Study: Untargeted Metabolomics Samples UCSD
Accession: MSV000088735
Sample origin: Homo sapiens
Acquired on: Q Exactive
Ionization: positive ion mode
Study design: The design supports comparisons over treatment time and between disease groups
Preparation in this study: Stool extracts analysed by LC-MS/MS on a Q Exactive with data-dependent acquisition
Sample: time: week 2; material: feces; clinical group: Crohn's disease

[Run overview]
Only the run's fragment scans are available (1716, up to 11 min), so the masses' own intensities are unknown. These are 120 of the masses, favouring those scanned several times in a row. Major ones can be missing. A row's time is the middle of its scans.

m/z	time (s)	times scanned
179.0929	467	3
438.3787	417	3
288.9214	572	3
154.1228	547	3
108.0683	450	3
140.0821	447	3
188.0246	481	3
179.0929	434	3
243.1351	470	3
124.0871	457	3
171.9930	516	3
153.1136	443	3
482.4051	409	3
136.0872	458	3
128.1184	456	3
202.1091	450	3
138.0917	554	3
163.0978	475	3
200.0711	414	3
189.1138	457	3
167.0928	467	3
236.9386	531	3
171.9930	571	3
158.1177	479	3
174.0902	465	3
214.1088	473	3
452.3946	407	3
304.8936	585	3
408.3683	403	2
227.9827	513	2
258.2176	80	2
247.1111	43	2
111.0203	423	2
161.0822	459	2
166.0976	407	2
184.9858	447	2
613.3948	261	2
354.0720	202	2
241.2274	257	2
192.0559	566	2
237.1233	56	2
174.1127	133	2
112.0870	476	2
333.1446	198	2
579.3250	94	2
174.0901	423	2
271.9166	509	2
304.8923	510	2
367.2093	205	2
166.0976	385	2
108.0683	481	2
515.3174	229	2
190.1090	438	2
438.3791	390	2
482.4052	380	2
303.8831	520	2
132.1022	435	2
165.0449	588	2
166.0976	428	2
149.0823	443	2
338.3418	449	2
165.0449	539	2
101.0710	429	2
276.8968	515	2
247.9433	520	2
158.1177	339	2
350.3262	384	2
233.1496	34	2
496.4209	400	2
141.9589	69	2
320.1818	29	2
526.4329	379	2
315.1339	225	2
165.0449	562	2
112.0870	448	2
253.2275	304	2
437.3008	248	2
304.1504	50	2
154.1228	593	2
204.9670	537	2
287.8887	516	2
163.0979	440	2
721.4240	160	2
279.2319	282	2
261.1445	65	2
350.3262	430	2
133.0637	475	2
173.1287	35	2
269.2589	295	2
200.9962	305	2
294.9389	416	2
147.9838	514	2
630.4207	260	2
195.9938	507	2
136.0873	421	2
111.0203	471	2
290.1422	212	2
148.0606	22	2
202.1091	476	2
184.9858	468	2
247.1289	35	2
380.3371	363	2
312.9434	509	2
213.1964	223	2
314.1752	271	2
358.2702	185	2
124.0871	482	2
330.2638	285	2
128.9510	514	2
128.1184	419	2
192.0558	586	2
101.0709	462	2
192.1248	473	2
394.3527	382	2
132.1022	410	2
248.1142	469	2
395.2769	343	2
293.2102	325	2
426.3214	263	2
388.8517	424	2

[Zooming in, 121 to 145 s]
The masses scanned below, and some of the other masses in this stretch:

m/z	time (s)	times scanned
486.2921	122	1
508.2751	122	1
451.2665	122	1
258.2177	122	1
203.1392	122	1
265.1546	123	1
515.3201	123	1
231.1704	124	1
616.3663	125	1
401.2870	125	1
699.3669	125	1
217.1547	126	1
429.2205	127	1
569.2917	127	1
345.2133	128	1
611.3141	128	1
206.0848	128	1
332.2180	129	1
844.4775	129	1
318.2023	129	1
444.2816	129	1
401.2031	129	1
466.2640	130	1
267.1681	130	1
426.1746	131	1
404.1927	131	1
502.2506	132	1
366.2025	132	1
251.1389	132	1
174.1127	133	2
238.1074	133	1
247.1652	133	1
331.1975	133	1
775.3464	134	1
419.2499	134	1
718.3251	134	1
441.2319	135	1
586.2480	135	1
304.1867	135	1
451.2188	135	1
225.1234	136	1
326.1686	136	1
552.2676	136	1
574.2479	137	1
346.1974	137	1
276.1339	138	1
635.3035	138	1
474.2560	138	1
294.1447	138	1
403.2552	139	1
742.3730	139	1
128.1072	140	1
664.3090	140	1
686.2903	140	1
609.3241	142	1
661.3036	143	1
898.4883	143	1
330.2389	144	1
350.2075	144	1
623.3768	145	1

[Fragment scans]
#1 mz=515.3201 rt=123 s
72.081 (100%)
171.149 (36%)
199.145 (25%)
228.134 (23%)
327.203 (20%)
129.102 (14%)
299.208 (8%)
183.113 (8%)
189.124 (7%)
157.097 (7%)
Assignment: C23H43N6O7+; most likely C23H42N6O7 as [M+H]+. No structure assigned.
Ranked candidates for C23H42N6O7 [M+H]+: CC(NC(=O)C(NC(=O)C(C)NC(=O)CNC(=O)C(NC(=O)C(N)C(C)C)C(C)C)C(C)C)C(=O)O (in silico), p=0.13; none of these, p=0.87
Peak formulas, by exact mass: 327.203 = C15H27N4O4+; 299.208 = C14H27N4O3+; 228.134 = C10H18N3O3+; 199.145 = C10H19N2O2+; 189.124 = C8H17N2O3+; 183.113 = C9H15N2O2+; 171.149 = C9H19N2O+; 157.097 = C7H13N2O2+; 129.102 = C6H13N2O+; 72.081 = C4H10N+

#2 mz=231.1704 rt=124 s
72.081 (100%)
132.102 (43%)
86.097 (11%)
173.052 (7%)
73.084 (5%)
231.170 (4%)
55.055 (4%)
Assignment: C11H23N2O3+; most likely C11H22N2O3 as [M+H]+. No structure assigned. Class: Carboxylic acids and derivatives.
Ranked candidates for C11H22N2O3 [M+H]+: Valylleucine, CC(C)CC(NC(=O)C(N)C(C)C)C(=O)O, p=0.08; ValylIsoleucine, CCC(C)C(NC(=O)C(N)C(C)C)C(=O)O, p=0.05; none of these, p=0.87
Peak formulas, by exact mass: 231.170 = C11H23N2O3+ precursor; 132.102 = C6H14NO2+ (loss of C5H9NO); 86.097 = C5H12N+; 72.081 = C4H10N+; 55.055 = C4H7+

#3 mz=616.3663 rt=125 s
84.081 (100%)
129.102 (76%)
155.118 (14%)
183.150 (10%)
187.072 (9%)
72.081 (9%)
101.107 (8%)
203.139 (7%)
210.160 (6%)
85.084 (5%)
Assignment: Ion formula probably C27H50N7O9+.
Peak formulas, by exact mass: 210.160 = C11H20N3O+; 203.139 = C9H19N2O3+; 187.072 = C7H11N2O4+; 183.150 = C10H19N2O+; 155.118 = C8H15N2O+; 129.102 = C6H13N2O+; 101.107 = C5H13N2+; 84.081 = C5H10N+; 72.081 = C4H10N+

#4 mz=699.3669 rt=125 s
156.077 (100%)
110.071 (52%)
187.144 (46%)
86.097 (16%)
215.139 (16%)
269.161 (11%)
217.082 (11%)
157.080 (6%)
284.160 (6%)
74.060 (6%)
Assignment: The ion is C30H51N8O11+.
Peak formulas, by exact mass: 284.160 = C13H22N3O4+; 269.161 = C12H21N4O3+; 217.082 = C8H13N2O5+; 215.139 = C10H19N2O3+; 187.144 = C9H19N2O2+; 156.077 = C6H10N3O2+; 110.071 = C5H8N3+; 86.097 = C5H12N+; 74.060 = C3H8NO+

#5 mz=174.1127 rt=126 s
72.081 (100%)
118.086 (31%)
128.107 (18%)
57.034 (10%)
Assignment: C8H16NO3+; most likely C8H15NO3 as [M+H]+. No structure assigned.
Ranked candidates for C8H15NO3 [M+H]+: 3-methyl-2-(propanoylamino)butanoic acid, CCC(=O)NC(C(=O)O)C(C)C, p=0.31; 2-(propanoylamino)pentanoic acid, CCCC(NC(=O)CC)C(=O)O, p=0.08; none of these, p=0.61
Peak formulas, by exact mass: 128.107 = C7H14NO+ (loss of CH2O2); 118.086 = C5H12NO2+ (loss of C3H4O); 72.081 = C4H10N+; 57.034 = C3H5O+

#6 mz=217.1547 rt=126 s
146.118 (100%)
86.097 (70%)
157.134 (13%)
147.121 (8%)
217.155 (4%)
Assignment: C10H21N2O3+; most likely C10H20N2O3 as [M+H]+. No structure assigned. Class: Carboxylic acids and derivatives.
Peak formulas, by exact mass: 217.155 = C10H21N2O3+ precursor; 157.134 = C8H17N2O+ (loss of C2H4O2); 146.118 = C7H16NO2+ (loss of C3H5NO); 86.097 = C5H12N+

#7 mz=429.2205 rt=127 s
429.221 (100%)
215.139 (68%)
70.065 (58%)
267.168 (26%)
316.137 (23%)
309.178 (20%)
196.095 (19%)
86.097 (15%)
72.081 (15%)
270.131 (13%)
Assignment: C18H34N2NaO8+; most likely C18H34N2O8 as [M+Na]+. No structure assigned. Class: Carboxylic acids and derivatives. A better scan would help confirm this.
Peak formulas, by exact mass: 429.221 = C18H34N2NaO8+ precursor; 316.137 = C12H23NNaO7+; 309.178 = C14H26N2NaO4+; 270.131 = C11H21NNaO5+; 267.168 = C12H24N2NaO3+; 215.139 = C10H19N2O3+; 196.095 = C8H15NNaO3+; 86.097 = C5H12N+; 72.081 = C4H10N+; 70.065 = C4H8N+

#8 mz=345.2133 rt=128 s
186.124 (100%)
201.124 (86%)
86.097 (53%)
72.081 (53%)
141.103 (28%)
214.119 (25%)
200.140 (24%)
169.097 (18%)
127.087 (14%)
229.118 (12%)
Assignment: C15H29N4O5+; most likely C15H28N4O5 as [M+H]+. No structure assigned.
Peak formulas, by exact mass: 229.118 = C10H17N2O4+; 214.119 = C9H16N3O3+; 201.124 = C9H17N2O3+; 200.140 = C9H18N3O2+; 186.124 = C8H16N3O2+; 169.097 = C8H13N2O2+; 141.103 = C7H13N2O+; 127.087 = C6H11N2O+; 86.097 = C5H12N+; 72.081 = C4H10N+

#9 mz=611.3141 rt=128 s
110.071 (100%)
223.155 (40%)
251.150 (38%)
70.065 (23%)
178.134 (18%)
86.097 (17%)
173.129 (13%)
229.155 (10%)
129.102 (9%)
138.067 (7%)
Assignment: C26H43N8O9+; most likely C26H42N8O9 as [M+H]+. No structure assigned.
Peak formulas, by exact mass: 251.150 = C12H19N4O2+; 229.155 = C11H21N2O3+; 223.155 = C11H19N4O+; 178.134 = C10H16N3+; 173.129 = C8H17N2O2+; 138.067 = C6H8N3O+; 129.102 = C6H13N2O+; 110.071 = C5H8N3+; 86.097 = C5H12N+; 70.065 = C4H8N+

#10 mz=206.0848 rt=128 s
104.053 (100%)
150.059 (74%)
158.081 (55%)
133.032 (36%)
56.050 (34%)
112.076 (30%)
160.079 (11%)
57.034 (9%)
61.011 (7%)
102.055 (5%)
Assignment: Level 2: C8H15NO3S | [M+H]+ | CCC(=O)NC(CCSC)C(=O)O.
Peak formulas, by exact mass: 160.079 = C7H14NOS+ (loss of CH2O2); 158.081 = C7H12NO3+ (loss of CH4S); 150.059 = C5H12NO2S+ from *NC(CCSC)C(=O)O; 133.032 = C5H9O2S+ from *C(CCSC)C(=O)O; 112.076 = C6H10NO+ (loss of C2H6O2S); 104.053 = C4H10NS+; 102.055 = C4H8NO2+; 61.011 = C2H5S+; 57.034 = C3H5O+; 56.050 = C3H6N+

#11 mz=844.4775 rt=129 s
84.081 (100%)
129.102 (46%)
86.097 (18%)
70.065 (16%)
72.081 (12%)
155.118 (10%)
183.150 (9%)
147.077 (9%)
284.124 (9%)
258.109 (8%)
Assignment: By mass alone: 155.118 C8H15N2O+, 147.077 C5H11N2O3+, 129.102 C6H13N2O+, 86.097 C5H12N+, 84.081 C5H10N+, 72.081 C4H10N+, 70.065 C4H8N+.

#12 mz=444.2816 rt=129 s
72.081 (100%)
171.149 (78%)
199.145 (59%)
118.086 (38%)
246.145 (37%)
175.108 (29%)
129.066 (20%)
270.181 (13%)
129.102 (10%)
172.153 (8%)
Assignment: C20H38N5O6+; most likely C20H37N5O6 as [M+H]+. No structure assigned. Class: Polypeptides.
Ranked candidates for C20H37N5O6 [M+H]+: CC(NC(=O)C(NC(=O)C(N)C(C)C)C(C)C)C(=O)NCC(=O)NC(C(=O)O)C(C)C (in silico), p=0.21; none of these, p=0.79
Peak formulas, by exact mass: 270.181 = C13H24N3O3+; 246.145 = C10H20N3O4+; 199.145 = C10H19N2O2+; 175.108 = C7H15N2O3+; 171.149 = C9H19N2O+; 129.102 = C6H13N2O+; 129.066 = C5H9N2O2+; 118.086 = C5H12NO2+; 72.081 = C4H10N+

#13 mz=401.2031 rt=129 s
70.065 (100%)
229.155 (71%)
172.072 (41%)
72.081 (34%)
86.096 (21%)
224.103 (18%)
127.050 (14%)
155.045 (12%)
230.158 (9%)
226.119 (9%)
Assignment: C17H29N4O7+; most likely C17H28N4O7 as [M+H]+. No structure assigned. Class: Polypeptides.
Ranked candidates for C17H28N4O7 [M+H]+: CCC(C)C(NC(=O)C1CCCN1C(=O)CNC(=O)C(N)CC(=O)O)C(=O)O (in silico), p=0.09; CC(C)CC(NC(=O)C1CCCN1C(=O)CNC(=O)C(N)CC(=O)O)C(=O)O (in silico), p=0.04; none of these, p=0.87
Peak formulas, by exact mass: 229.155 = C11H21N2O3+; 226.119 = C10H16N3O3+; 224.103 = C10H14N3O3+; 172.072 = C6H10N3O3+; 155.045 = C6H7N2O3+; 127.050 = C5H7N2O2+; 86.096 = C5H12N+; 72.081 = C4H10N+; 70.065 = C4H8N+

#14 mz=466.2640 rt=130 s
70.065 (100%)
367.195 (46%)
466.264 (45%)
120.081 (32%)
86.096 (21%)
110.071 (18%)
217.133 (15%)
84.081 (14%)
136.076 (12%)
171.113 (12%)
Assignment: Appears at about the same time as scan 12, and together they fit one molecule, C20H37N5O6, as [M+H]+ there and [M+Na]+ here. The ion is then C20H37N5NaO6+.
Peak formulas, by exact mass: 466.264 = C20H37N5NaO6+ precursor; 367.195 = C15H28N4NaO5+ (loss of C5H9NO); 217.133 = C13H17N2O+; 171.113 = C8H15N2O2+; 136.076 = C8H10NO+; 120.081 = C8H10N+; 110.071 = C5H8N3+; 86.096 = C5H12N+; 84.081 = C5H10N+; 70.065 = C4H8N+

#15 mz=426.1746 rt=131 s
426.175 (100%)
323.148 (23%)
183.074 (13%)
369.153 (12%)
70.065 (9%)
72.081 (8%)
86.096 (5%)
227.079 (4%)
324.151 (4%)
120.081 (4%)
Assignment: C19H25N5NaO5+; most likely C19H25N5O5 as [M+Na]+. No structure assigned.
Ranked candidates for C19H25N5O5 [M+Na]+: CC(N)C(=O)NC(C)C(=O)NC(Cc1c[nH]c2ccccc12)C(=O)NCC(=O)O (in silico), p=0.21; none of these, p=0.79
Peak formulas, by exact mass: 426.175 = C19H25N5NaO5+ precursor; 369.153 = C17H22N4NaO4+ (loss of C2H3NO); 323.148 = C16H20N4NaO2+; 227.079 = C11H12N2NaO2+; 183.074 = C6H12N2NaO3+; 120.081 = C8H10N+; 86.096 = C5H12N+; 72.081 = C4H10N+; 70.065 = C4H8N+

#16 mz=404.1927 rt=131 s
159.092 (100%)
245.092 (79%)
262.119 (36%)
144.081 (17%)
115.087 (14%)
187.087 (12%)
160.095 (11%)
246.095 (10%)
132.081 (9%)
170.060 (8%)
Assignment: Comes out with scan 15, and the two masses fit one molecule, C19H25N5O5, as [M+Na]+ there and [M+H]+ here. So this ion is probably C19H26N5O5+.
Ranked candidates for C19H25N5O5 [M+H]+: CC(N)C(=O)NC(C)C(=O)NC(Cc1c[nH]c2ccccc12)C(=O)NCC(=O)O (in silico), p=0.22; none of these, p=0.78
Peak formulas, by exact mass: 262.119 = C13H16N3O3+; 245.092 = C13H13N2O3+; 187.087 = C11H11N2O+; 170.060 = C11H8NO+; 159.092 = C10H11N2+; 144.081 = C10H10N+; 132.081 = C9H10N+; 115.087 = C5H11N2O+

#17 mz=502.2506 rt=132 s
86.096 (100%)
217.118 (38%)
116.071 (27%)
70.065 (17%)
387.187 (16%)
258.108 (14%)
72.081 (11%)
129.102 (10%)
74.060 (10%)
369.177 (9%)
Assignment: C21H36N5O9+; most likely C21H35N5O9 as [M+H]+. No structure assigned.
Peak formulas, by exact mass: 387.187 = C16H27N4O7+; 369.177 = C16H25N4O6+; 258.108 = C10H16N3O5+; 217.118 = C9H17N2O4+; 129.102 = C6H13N2O+; 116.071 = C5H10NO2+; 86.096 = C5H12N+; 74.060 = C3H8NO+; 72.081 = C4H10N+; 70.065 = C4H8N+

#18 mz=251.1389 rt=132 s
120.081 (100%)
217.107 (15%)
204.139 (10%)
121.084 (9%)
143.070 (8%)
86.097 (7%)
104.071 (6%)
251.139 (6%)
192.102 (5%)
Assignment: C13H19N2O3+; most likely C13H18N2O3 as [M+H]+. No structure assigned. Class: Carboxylic acids and derivatives.
Peak formulas, by exact mass: 251.139 = C13H19N2O3+ precursor; 192.102 = C11H14NO2+ (loss of C2H5NO); 143.070 = C7H11O3+; 120.081 = C8H10N+; 104.071 = C4H10NO2+; 86.097 = C5H12N+

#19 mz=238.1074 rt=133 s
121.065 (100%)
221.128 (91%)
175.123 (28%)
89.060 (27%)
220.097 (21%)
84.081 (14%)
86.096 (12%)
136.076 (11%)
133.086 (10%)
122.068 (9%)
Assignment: C12H16NO4+; most likely C12H15NO4 as [M+H]+. No structure assigned.
Peak formulas, by exact mass: 220.097 = C12H14NO3+ (loss of H2O); 136.076 = C8H10NO+; 133.086 = C6H13O3+; 121.065 = C8H9O+; 89.060 = C4H9O2+; 86.096 = C5H12N+; 84.081 = C5H10N+

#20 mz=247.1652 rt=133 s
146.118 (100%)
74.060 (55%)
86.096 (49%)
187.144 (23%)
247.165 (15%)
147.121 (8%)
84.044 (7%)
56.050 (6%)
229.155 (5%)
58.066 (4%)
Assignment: Level 3: related to the [M+H]+ ion of Thr-Ile, CCC(C)C(NC(=O)C(N)C(C)O)C(=O)O, with +CH2 (+14.0157 Da). Formula C11H22N2O4, [M+H]+. Likely change: one more CH2 (methylated form or homolog). The link is tentative.
Peak formulas, by exact mass: 247.165 = C11H23N2O4+ precursor; 229.155 = C11H21N2O3+ (loss of H2O); 187.144 = C9H19N2O2+ (loss of C2H4O2); 146.118 = C7H16NO2+; 86.096 = C5H12N+; 84.044 = C4H6NO+; 74.060 = C3H8NO+; 58.066 = C3H8N+; 56.050 = C3H6N+

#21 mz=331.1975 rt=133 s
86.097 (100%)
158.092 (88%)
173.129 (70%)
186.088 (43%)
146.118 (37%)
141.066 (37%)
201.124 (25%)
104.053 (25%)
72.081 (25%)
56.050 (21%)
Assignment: C14H27N4O5+; most likely C14H26N4O5 as [M+H]+. No structure assigned.
Peak formulas, by exact mass: 201.124 = C9H17N2O3+; 186.088 = C7H12N3O3+; 173.129 = C8H17N2O2+; 158.092 = C6H12N3O2+; 146.118 = C7H16NO2+; 141.066 = C6H9N2O2+; 86.097 = C5H12N+; 72.081 = C4H10N+; 56.050 = C3H6N+

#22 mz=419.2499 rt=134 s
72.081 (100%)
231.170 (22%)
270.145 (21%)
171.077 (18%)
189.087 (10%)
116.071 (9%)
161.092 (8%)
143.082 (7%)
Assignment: C18H35N4O7+; most likely C18H34N4O7 as [M+H]+. No structure assigned.
Ranked candidates for C18H34N4O7 [M+H]+: CC(C)CC(NC(=O)C(NC(=O)C(NC(=O)C(N)CO)C(C)O)C(C)C)C(=O)O, p=0.22; CCC(C)C(NC(=O)C(NC(=O)C(NC(=O)C(N)CO)C(C)O)C(C)C)C(=O)O (in silico), p=0.03; none of these, p=0.75
Peak formulas, by exact mass: 270.145 = C12H20N3O4+; 231.170 = C11H23N2O3+; 189.087 = C7H13N2O4+; 171.077 = C7H11N2O3+; 161.092 = C6H13N2O3+; 143.082 = C6H11N2O2+; 116.071 = C5H10NO2+; 72.081 = C4H10N+

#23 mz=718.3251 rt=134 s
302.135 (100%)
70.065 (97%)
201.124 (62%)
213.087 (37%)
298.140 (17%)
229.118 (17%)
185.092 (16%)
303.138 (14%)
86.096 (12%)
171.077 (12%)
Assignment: C29H48N7O14+; most likely C29H47N7O14 as [M+H]+. No structure assigned.
Ranked candidates for C29H47N7O14 [M+H]+: CC(C)CC(NC(=O)C(N)CC(=O)O)C(=O)NC(CO)C(=O)NC(C(=O)N1CCCC1C(=O)NC(CC(=O)O)C(=O)NC(C)C(=O)O)C(C)O (in silico), p=0.14; none of these, p=0.86
Peak formulas, by exact mass: 302.135 = C12H20N3O6+; 298.140 = C13H20N3O5+; 229.118 = C10H17N2O4+; 213.087 = C9H13N2O4+; 201.124 = C9H17N2O3+; 185.092 = C8H13N2O3+; 171.077 = C7H11N2O3+; 86.096 = C5H12N+; 70.065 = C4H8N+

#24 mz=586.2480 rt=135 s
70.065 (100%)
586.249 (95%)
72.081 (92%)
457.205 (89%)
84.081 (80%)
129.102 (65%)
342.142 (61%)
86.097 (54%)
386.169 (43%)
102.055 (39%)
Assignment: C26H37N5NaO9+; most likely C26H37N5O9 as [M+Na]+. No structure assigned. Class: Polypeptides. Another ion of the same compound would help confirm this.
Peak formulas, by exact mass: 586.249 = C26H37N5NaO9+ precursor; 457.205 = C21H30N4NaO6+; 129.102 = C6H13N2O+; 102.055 = C4H8NO2+; 86.097 = C5H12N+; 84.081 = C5H10N+; 72.081 = C4H10N+; 70.065 = C4H8N+

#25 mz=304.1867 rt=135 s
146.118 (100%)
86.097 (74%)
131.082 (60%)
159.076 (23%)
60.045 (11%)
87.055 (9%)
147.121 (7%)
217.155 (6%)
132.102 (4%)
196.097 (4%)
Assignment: C13H26N3O5+; most likely C13H25N3O5 as [M+H]+. No structure assigned. Class: Polypeptides.
Peak formulas, by exact mass: 217.155 = C10H21N2O3+ (loss of C3H5NO2); 196.097 = C10H14NO3+; 159.076 = C6H11N2O3+; 146.118 = C7H16NO2+; 132.102 = C6H14NO2+; 131.082 = C5H11N2O2+; 87.055 = C3H7N2O+; 86.097 = C5H12N+; 60.045 = C2H6NO+

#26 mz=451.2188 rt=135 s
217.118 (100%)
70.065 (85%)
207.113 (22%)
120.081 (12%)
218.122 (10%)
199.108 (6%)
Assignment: The ion is C21H31N4O7+. Class: Polypeptides.
Peak formulas, by exact mass: 217.118 = C9H17N2O4+; 207.113 = C11H15N2O2+; 199.108 = C9H15N2O3+; 120.081 = C8H10N+; 70.065 = C4H8N+

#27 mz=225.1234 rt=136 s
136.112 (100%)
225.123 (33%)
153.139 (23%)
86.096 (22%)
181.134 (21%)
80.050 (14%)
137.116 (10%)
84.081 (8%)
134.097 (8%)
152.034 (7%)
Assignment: C11H17N2O3+; most likely C11H16N2O3 as [M+H]+. No structure assigned.
Ranked candidates for C11H16N2O3 [M+H]+: NCCCCCn1c(C=O)ccc1C(=O)O (in silico), p=0.12; none of these, p=0.88
Peak formulas, by exact mass: 225.123 = C11H17N2O3+ precursor; 181.134 = C10H17N2O+ (loss of CO2); 153.139 = C9H17N2+ (loss of C2O3); 152.034 = C7H6NO3+ (loss of C4H11N); 136.112 = C9H14N+ (loss of C2H3NO3); 134.097 = C9H12N+ (loss of C2H5NO3); 86.096 = C5H12N+; 84.081 = C5H10N+; 80.050 = C5H6N+

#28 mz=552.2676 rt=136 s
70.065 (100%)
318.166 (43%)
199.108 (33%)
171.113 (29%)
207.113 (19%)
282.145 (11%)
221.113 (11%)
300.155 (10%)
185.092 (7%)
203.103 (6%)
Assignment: C25H38N5O9+; most likely C25H37N5O9 as [M+H]+. No structure assigned.
Ranked candidates for C25H37N5O9 [M+H]+: CC(O)C(NC(=O)C(NC(=O)C1CCCN1C(=O)C(Cc1ccccc1)NC(=O)C(N)CO)C(C)O)C(=O)O (in silico), p=0.20; none of these, p=0.80
Peak formulas, by exact mass: 318.166 = C13H24N3O6+; 300.155 = C13H22N3O5+; 282.145 = C13H20N3O4+; 221.113 = C8H17N2O5+; 207.113 = C11H15N2O2+; 203.103 = C8H15N2O4+; 199.108 = C9H15N2O3+; 185.092 = C8H13N2O3+; 171.113 = C8H15N2O2+; 70.065 = C4H8N+

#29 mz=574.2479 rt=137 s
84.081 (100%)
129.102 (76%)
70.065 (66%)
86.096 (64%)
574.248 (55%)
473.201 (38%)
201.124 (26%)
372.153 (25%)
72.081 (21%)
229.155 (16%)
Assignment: Appears at about the same time as scan 28, and the two masses fit one molecule, C25H37N5O9, as [M+H]+ there and [M+Na]+ here. So this ion is probably C25H37N5NaO9+.
Peak formulas, by exact mass: 574.248 = C25H37N5NaO9+ precursor; 473.201 = C21H30N4NaO7+; 229.155 = C11H21N2O3+; 201.124 = C9H17N2O3+; 129.102 = C6H13N2O+; 86.096 = C5H12N+; 84.081 = C5H10N+; 72.081 = C4H10N+; 70.065 = C4H8N+

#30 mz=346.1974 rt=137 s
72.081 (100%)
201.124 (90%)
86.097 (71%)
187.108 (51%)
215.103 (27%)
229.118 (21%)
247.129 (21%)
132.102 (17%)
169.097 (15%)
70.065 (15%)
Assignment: C15H28N3O6+; most likely C15H27N3O6 as [M+H]+. No structure assigned. Class: Polypeptides.
Ranked candidates for C15H27N3O6 [M+H]+: Val-Asp-Ile, CCC(C)C(NC(=O)C(CC(=O)O)NC(=O)C(N)C(C)C)C(=O)O, p=0.09; Val-Asp-Leu, CC(C)CC(NC(=O)C(CC(=O)O)NC(=O)C(N)C(C)C)C(=O)O, p=0.07; none of these, p=0.84
Peak formulas, by exact mass: 247.129 = C10H19N2O5+ (loss of C5H9NO); 229.118 = C10H17N2O4+; 215.103 = C9H15N2O4+; 201.124 = C9H17N2O3+; 187.108 = C8H15N2O3+; 169.097 = C8H13N2O2+; 132.102 = C6H14NO2+; 86.097 = C5H12N+; 72.081 = C4H10N+; 70.065 = C4H8N+

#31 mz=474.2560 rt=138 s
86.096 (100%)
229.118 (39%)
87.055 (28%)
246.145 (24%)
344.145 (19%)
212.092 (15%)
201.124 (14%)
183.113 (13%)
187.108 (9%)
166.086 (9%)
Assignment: C20H36N5O8+; most likely C20H35N5O8 as [M+H]+. No structure assigned.
Peak formulas, by exact mass: 344.145 = C14H22N3O7+; 246.145 = C10H20N3O4+; 229.118 = C10H17N2O4+; 212.092 = C10H14NO4+; 201.124 = C9H17N2O3+; 187.108 = C8H15N2O3+; 183.113 = C9H15N2O2+; 166.086 = C9H12NO2+; 87.055 = C3H7N2O+; 86.096 = C5H12N+

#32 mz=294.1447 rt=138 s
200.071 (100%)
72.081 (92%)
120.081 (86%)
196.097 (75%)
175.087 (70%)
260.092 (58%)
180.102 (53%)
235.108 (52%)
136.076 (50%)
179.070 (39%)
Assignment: Level 3: related to the [M+H]+ ion of asparaginyl-phenylalanine, NC(=O)CC(N)C(=O)NC(Cc1ccccc1)C(=O)O, with +CH2 (+14.0157 Da). Likely C14H19N3O4, observed as [M+H]+. The formula is firmer than the structure.
Peak formulas, by exact mass: 235.108 = C12H15N2O3+ (loss of C2H5NO); 200.071 = C12H10NO2+; 180.102 = C10H14NO2+; 175.087 = C10H11N2O+; 120.081 = C8H10N+; 72.081 = C4H10N+

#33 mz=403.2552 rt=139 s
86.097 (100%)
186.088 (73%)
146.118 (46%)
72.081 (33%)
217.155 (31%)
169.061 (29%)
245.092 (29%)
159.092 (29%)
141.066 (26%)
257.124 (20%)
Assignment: Ion formula probably C18H35N4O6+.
Peak formulas, by exact mass: 257.124 = C10H17N4O4+; 217.155 = C10H21N2O3+; 186.088 = C7H12N3O3+; 169.061 = C7H9N2O3+; 159.092 = C10H11N2+; 146.118 = C7H16NO2+; 141.066 = C6H9N2O2+; 86.097 = C5H12N+; 72.081 = C4H10N+

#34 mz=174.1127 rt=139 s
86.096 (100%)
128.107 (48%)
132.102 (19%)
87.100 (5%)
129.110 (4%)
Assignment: Neutral formula C8H15NO3 ([M+H]+); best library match N-acetyl-l-leucine, SMILES CC(C)CC(NC(C)=O)C(=O)O. The spectrum does not separate it from N-Acetyl-D-allo-isoleucine (CCC(C)C(NC(C)=O)C(=O)O). Class: Carboxylic acids and derivatives.
Peak formulas, by exact mass: 132.102 = C6H14NO2+ (loss of C2H2O); 128.107 = C7H14NO+ (loss of CH2O2); 86.096 = C5H12N+ (loss of C3H4O3)

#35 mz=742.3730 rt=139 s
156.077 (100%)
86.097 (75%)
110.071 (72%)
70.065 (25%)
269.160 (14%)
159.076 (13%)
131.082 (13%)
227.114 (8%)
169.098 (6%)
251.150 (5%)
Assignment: The ion is C31H52N9O12+.
Peak formulas, by exact mass: 227.114 = C9H15N4O3+; 169.098 = C8H13N2O2+; 159.076 = C6H11N2O3+; 156.077 = C6H10N3O2+; 131.082 = C5H11N2O2+; 110.071 = C5H8N3+; 86.097 = C5H12N+; 70.065 = C4H8N+

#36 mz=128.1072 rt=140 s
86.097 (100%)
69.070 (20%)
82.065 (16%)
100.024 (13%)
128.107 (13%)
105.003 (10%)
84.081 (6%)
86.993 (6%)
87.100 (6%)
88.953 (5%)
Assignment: The ion is C7H14NO+.
Ranked candidates for C7H13NO [M+H]+: N-pent-4-enylacetamide, C=CCCCNC(C)=O, p=0.15; N-[(E)-pent-2-en-2-yl]acetamide, CCC=C(C)NC(C)=O, p=0.03; none of these, p=0.82
Peak formulas, by exact mass: 128.107 = C7H14NO+ precursor; 86.097 = C5H12N+ (loss of C2H2O); 84.081 = C5H10N+ (loss of C2H4O); 82.065 = C5H8N+ (loss of C2H6O); 69.070 = C5H9+ (loss of C2H5NO)

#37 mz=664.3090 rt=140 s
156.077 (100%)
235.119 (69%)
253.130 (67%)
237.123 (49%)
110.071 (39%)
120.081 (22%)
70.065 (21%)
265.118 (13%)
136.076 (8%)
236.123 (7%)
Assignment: C33H42N7O8+; most likely C33H41N7O8 as [M+H]+. No structure assigned. Class: Polypeptides.
Ranked candidates for C33H41N7O8 [M+H]+: CC(O)C(N)C(=O)NC(Cc1ccc(O)cc1)C(=O)NC(Cc1ccccc1)C(=O)N1CCCC1C(=O)NC(Cc1cnc[nH]1)C(=O)O (in silico), p=0.21; none of these, p=0.79
Peak formulas, by exact mass: 265.118 = C13H17N2O4+; 253.130 = C11H17N4O3+; 237.123 = C12H17N2O3+; 235.119 = C11H15N4O2+; 156.077 = C6H10N3O2+; 136.076 = C8H10NO+; 120.081 = C8H10N+; 110.071 = C5H8N3+; 70.065 = C4H8N+

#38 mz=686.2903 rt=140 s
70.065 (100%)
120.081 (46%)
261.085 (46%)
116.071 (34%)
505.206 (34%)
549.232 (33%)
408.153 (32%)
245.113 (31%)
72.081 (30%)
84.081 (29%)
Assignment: Elutes with scan 37, and together they fit one molecule, C33H41N7O8, as [M+H]+ there and [M+Na]+ here. The ion is then C33H41N7NaO8+.
Peak formulas, by exact mass: 549.232 = C27H34N4NaO7+; 261.085 = C11H14N2NaO4+; 120.081 = C8H10N+; 116.071 = C5H10NO2+; 84.081 = C5H10N+; 72.081 = C4H10N+; 70.065 = C4H8N+

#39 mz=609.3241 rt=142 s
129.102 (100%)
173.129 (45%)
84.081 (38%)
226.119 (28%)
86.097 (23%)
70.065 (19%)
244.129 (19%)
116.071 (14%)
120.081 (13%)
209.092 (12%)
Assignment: C28H45N6O9+; most likely C28H44N6O9 as [M+H]+. No structure assigned.
Peak formulas, by exact mass: 244.129 = C10H18N3O4+; 226.119 = C10H16N3O3+; 209.092 = C10H13N2O3+; 173.129 = C8H17N2O2+; 129.102 = C6H13N2O+; 120.081 = C8H10N+; 116.071 = C5H10NO2+; 86.097 = C5H12N+; 84.081 = C5H10N+; 70.065 = C4H8N+

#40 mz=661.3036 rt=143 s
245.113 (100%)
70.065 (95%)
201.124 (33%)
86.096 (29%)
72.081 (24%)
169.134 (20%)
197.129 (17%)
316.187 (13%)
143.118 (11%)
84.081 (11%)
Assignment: C27H45N6O13+; most likely C27H44N6O13 as [M+H]+. No structure assigned. Class: Polypeptides.
Ranked candidates for C27H44N6O13 [M+H]+: CC(C)CC(NC(=O)C(N)CC(=O)O)C(=O)NC(CO)C(=O)NC(C(=O)N1CCCC1C(=O)NC(CCC(=O)O)C(=O)O)C(C)O (in silico), p=0.12; none of these, p=0.88
Peak formulas, by exact mass: 316.187 = C14H26N3O5+; 245.113 = C10H17N2O5+; 201.124 = C9H17N2O3+; 197.129 = C10H17N2O2+; 169.134 = C9H17N2O+; 143.118 = C7H15N2O+; 86.096 = C5H12N+; 84.081 = C5H10N+; 72.081 = C4H10N+; 70.065 = C4H8N+

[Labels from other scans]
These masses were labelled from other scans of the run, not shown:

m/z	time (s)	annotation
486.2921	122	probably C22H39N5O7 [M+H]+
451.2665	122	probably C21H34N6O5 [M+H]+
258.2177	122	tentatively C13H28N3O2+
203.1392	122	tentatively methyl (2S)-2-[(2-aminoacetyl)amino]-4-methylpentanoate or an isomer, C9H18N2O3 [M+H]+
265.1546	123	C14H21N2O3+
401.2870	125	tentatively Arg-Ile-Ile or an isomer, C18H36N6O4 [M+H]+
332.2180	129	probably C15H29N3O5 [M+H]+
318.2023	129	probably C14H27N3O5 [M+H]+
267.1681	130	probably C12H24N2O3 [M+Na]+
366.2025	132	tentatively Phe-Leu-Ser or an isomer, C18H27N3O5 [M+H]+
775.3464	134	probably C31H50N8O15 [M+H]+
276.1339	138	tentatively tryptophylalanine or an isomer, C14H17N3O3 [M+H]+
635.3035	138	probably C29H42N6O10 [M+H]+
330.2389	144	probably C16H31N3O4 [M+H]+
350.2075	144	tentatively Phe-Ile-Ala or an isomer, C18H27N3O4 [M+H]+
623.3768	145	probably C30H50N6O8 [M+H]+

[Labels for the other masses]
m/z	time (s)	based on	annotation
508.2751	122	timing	probably [M+Na]+ of the molecule that gives 486.2921 (C22H39N5O7)
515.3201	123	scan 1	probably C23H42N6O7 [M+H]+
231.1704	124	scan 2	probably C11H22N2O3 [M+H]+
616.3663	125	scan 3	tentatively C27H50N7O9+
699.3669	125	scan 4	C30H51N8O11+
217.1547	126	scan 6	probably C10H20N2O3 [M+H]+
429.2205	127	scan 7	probably C18H34N2O8 [M+Na]+
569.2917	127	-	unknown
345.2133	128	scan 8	probably C15H28N4O5 [M+H]+
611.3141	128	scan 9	probably C26H42N8O9 [M+H]+
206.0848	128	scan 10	putatively CCC(=O)NC(CCSC)C(=O)O, C8H15NO3S [M+H]+
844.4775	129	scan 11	unknown
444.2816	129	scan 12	probably C20H37N5O6 [M+H]+
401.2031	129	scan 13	probably C17H28N4O7 [M+H]+
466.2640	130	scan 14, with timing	probably [M+Na]+ of the molecule that gives 444.2816 (C20H37N5O6)
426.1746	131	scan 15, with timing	probably [M+Na]+ of the molecule that gives 404.1927 (C19H25N5O5)
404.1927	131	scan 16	probably C19H25N5O5 [M+H]+
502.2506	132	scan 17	probably C21H35N5O9 [M+H]+
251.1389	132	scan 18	probably C13H18N2O3 [M+H]+
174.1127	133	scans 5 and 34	putatively N-acetyl-l-leucine or an isomer, C8H15NO3 [M+H]+
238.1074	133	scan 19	probably C12H15NO4 [M+H]+
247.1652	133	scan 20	probably C11H22N2O4 [M+H]+
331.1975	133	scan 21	probably C14H26N4O5 [M+H]+
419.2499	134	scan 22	probably C18H34N4O7 [M+H]+
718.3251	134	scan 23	probably C29H47N7O14 [M+H]+
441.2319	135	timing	probably [M+Na]+ of the molecule that gives 419.2499 (C18H34N4O7)
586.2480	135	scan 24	probably C26H37N5O9 [M+Na]+
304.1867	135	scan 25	probably C13H25N3O5 [M+H]+
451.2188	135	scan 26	C21H31N4O7+
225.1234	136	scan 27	probably C11H16N2O3 [M+H]+
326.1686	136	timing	probably [M+Na]+ of the molecule that gives 304.1867 (C13H25N3O5)
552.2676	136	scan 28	probably C25H37N5O9 [M+H]+
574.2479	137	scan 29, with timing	probably [M+Na]+ of the molecule that gives 552.2676 (C25H37N5O9)
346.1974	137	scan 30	probably C15H27N3O6 [M+H]+
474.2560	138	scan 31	probably C20H35N5O8 [M+H]+
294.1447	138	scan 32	probably C14H19N3O4 [M+H]+
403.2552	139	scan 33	tentatively C18H35N4O6+
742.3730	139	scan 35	C31H52N9O12+
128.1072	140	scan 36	C7H14NO+
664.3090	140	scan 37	probably C33H41N7O8 [M+H]+
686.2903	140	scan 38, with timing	probably [M+Na]+ of the molecule that gives 664.3090 (C33H41N7O8)
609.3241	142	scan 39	probably C28H44N6O9 [M+H]+
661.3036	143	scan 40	probably C27H44N6O13 [M+H]+
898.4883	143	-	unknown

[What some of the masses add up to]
- At 122 s, 2 masses probably come from one molecule, C22H39N5O7: 486.2921 [M+H]+ and 508.2751 [M+Na]+.
- At 129 s, 2 masses probably come from one molecule, C20H37N5O6: 444.2816 [M+H]+ and 466.2640 [M+Na]+.
- At 131 s, 2 masses probably come from one molecule, C19H25N5O5: 404.1927 [M+H]+ and 426.1746 [M+Na]+.
- At 134 s, 2 masses probably come from one molecule, C18H34N4O7: 419.2499 [M+H]+ and 441.2319 [M+Na]+.
- At 135 s, 2 masses probably come from one molecule, C13H25N3O5: 304.1867 [M+H]+ and 326.1686 [M+Na]+.
- At 136 s, 2 masses probably come from one molecule, C25H37N5O9: 552.2676 [M+H]+ and 574.2479 [M+Na]+.
- At 140 s, 2 masses probably come from one molecule, C33H41N7O8: 664.3090 [M+H]+ and 686.2903 [M+Na]+.